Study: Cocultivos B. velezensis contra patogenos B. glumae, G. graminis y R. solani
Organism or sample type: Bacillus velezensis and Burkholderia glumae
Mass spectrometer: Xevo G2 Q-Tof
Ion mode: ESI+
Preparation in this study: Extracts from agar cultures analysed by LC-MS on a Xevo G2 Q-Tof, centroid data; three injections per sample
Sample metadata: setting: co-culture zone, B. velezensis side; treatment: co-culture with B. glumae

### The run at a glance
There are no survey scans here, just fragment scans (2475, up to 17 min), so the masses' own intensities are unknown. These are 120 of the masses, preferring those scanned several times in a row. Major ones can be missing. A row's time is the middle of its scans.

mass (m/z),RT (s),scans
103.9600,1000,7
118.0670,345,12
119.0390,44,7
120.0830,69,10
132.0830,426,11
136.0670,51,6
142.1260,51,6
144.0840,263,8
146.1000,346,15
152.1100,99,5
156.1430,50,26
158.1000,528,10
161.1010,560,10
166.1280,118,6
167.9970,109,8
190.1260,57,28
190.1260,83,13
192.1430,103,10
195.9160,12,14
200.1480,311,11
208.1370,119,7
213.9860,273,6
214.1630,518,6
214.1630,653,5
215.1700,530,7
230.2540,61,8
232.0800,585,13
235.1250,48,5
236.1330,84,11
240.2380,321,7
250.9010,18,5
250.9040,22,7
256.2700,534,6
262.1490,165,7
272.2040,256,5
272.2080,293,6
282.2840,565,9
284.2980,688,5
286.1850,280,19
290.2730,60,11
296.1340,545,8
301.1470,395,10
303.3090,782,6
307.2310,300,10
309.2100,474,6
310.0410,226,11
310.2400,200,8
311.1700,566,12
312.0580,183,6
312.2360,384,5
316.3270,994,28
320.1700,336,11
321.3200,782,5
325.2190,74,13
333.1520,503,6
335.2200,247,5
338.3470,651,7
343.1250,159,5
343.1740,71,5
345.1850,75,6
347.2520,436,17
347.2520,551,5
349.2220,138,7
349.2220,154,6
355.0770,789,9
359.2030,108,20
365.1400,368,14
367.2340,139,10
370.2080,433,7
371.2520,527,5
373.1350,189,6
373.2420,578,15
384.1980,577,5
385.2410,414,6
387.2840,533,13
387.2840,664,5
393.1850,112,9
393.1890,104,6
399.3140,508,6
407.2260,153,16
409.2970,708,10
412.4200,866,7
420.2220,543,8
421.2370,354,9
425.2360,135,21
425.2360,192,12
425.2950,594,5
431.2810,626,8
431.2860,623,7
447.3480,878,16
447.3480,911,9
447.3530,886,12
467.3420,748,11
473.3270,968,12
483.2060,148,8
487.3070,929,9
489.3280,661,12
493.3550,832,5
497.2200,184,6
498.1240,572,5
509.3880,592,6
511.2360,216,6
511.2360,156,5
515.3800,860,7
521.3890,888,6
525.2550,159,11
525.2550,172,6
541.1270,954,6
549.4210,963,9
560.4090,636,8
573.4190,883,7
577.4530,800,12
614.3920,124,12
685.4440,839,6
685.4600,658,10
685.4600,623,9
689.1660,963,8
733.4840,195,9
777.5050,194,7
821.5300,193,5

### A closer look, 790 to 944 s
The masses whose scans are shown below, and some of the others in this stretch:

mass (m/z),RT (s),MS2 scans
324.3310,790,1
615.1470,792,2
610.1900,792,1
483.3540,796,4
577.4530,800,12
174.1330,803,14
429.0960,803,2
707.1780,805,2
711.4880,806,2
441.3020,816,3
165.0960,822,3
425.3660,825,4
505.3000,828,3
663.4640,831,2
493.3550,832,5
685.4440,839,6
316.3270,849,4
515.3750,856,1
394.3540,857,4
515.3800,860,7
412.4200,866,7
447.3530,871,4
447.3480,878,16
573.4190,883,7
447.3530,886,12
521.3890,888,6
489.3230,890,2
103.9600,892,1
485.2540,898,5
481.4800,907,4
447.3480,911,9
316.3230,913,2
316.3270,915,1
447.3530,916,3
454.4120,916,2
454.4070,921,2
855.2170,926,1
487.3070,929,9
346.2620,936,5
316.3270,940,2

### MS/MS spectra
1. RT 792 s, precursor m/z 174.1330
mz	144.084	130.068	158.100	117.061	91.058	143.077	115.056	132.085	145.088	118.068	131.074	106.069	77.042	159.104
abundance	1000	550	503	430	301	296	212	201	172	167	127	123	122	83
Losses from the precursor: C3H6 to 132.085, C5H8 to 106.069.

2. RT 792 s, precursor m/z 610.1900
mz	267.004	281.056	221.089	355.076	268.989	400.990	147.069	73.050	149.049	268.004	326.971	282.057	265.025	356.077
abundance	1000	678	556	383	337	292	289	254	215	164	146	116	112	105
Reads as siloxane background ion.

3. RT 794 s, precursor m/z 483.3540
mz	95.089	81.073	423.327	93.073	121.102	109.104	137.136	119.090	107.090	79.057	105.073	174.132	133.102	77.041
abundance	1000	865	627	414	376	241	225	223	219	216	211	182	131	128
Fragments with one fitting formula: 133.102 C10H13+, 121.102 C9H13+.

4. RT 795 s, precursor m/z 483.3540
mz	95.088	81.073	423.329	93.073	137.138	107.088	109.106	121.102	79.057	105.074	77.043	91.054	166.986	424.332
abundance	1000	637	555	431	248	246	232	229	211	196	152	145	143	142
Fragments with one fitting formula: 121.102 C9H13+, 91.054 C7H7+.

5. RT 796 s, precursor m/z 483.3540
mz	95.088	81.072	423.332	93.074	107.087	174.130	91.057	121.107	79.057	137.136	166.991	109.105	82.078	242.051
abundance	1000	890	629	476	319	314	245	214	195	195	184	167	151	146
Losses from the precursor: C2H4O2 to 423.332. Fragments with one fitting formula: 107.087 C8H11+.

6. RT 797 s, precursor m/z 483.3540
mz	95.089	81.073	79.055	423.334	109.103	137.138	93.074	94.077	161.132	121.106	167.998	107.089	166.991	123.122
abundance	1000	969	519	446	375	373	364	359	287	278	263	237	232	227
Fragments with one fitting formula: 79.055 C6H7+.

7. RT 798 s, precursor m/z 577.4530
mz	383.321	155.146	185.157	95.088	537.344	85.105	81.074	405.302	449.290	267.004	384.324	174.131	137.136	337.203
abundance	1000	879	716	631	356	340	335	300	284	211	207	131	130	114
Unassigned.

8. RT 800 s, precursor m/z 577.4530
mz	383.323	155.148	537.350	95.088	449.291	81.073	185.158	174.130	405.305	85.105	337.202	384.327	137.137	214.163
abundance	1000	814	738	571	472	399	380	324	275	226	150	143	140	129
Not annotated.

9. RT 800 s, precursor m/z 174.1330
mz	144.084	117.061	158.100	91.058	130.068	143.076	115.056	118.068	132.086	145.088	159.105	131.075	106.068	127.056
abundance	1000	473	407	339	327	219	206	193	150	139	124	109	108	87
Losses from the precursor: C3H6 to 132.086.

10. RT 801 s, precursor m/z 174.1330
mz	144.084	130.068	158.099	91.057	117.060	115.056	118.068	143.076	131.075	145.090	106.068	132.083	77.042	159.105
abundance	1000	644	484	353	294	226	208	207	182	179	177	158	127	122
Unknown.

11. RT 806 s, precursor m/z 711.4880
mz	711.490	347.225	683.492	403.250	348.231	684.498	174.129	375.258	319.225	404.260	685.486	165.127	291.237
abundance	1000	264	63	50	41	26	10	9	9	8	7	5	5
Tentative composition C41H68NaO8+.
Peak assignments:
711.490 = precursor
683.492 = C40H68NaO7+ (loss of CO)
347.225 = C21H31O4+

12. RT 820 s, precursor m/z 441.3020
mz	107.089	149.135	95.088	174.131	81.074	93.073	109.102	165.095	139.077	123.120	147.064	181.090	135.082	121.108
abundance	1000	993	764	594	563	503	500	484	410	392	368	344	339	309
Tentative composition C26H42NaO4+. Much of the strong signal is not assigned to this ion.

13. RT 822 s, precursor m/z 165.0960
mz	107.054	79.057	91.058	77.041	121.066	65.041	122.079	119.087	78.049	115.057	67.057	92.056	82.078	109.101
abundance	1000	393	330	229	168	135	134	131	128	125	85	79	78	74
No confident match or formula.

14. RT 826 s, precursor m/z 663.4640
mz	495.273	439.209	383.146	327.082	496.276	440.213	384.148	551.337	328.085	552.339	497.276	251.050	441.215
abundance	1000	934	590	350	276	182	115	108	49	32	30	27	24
Tentative formulas, best first: C33H69NaO9P+, score 0.09.

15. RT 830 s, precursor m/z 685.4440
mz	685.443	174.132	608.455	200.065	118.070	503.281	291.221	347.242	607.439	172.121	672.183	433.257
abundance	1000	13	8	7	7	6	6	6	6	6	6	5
Tentative composition C42H63NaO4P+. This ion alone may not settle the call.

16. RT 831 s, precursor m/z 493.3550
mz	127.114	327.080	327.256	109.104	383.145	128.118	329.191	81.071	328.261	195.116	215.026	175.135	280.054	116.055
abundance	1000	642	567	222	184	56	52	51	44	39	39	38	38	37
Tentative composition C27H50NaO6+. Much of the strong signal is not assigned to this ion.

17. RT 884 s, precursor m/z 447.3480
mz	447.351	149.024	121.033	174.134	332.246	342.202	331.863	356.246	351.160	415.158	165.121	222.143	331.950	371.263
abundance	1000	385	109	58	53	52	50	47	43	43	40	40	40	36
No confident match or formula.

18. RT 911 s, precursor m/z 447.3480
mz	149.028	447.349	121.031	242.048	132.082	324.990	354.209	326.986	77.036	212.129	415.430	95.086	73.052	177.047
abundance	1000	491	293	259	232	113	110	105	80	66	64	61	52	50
Fragments with one fitting formula: 132.082 C9H10N+, 95.086 C7H11+.

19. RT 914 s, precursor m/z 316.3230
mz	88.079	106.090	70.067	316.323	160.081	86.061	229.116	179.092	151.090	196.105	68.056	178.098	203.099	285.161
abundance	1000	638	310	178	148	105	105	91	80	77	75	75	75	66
Tentative composition C19H42NO2+. Much of the strong signal is not assigned to this ion.

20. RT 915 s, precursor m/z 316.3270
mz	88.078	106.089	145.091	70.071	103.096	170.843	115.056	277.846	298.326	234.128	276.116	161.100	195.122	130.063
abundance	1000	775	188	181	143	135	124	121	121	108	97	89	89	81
Fragments with one fitting formula: 115.056 C9H7+.

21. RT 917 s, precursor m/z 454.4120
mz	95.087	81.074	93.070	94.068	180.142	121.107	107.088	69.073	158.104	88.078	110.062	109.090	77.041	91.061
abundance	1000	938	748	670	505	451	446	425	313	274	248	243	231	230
Fragments with one fitting formula: 93.070 C7H9+.

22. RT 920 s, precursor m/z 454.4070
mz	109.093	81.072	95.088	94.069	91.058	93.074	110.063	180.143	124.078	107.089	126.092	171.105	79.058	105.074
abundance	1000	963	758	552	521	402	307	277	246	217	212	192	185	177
Fragments with one fitting formula: 126.092 C7H12NO+.

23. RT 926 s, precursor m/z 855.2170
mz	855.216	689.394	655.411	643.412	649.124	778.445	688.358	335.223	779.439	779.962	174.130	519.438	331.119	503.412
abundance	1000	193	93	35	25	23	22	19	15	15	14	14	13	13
Tentative composition C42H40NaO18+.

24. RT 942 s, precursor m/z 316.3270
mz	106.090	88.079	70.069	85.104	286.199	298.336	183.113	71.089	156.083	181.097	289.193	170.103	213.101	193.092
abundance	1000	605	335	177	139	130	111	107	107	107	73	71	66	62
No confident match or formula.

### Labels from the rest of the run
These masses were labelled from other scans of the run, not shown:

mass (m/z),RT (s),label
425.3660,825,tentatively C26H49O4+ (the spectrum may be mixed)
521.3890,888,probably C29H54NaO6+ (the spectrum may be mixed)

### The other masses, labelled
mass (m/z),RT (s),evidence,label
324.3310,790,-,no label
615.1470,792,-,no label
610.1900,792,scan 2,probably a siloxane background ion
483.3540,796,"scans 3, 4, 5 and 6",no label
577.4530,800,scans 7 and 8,no label
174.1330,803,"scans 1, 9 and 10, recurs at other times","no label (perhaps background, or a peak's tail)"
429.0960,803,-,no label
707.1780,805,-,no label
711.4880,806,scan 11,tentatively C41H68NaO8+
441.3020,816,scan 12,tentatively C26H42NaO4+ (the spectrum may be mixed)
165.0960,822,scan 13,no label
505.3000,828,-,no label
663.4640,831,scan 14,no label
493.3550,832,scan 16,tentatively C27H50NaO6+ (the spectrum may be mixed)
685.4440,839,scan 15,tentatively C42H63NaO4P+
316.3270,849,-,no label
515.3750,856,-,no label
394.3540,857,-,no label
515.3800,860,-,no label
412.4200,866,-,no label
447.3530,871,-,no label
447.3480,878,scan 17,no label
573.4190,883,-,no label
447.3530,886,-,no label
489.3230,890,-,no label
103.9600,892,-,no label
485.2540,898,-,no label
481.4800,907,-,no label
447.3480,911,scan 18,no label
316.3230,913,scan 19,tentatively C19H42NO2+ (the spectrum may be mixed)
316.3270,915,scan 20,no label
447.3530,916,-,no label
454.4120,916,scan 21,no label
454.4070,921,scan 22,no label
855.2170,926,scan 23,tentatively C42H40NaO18+
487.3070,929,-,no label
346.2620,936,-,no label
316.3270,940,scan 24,no label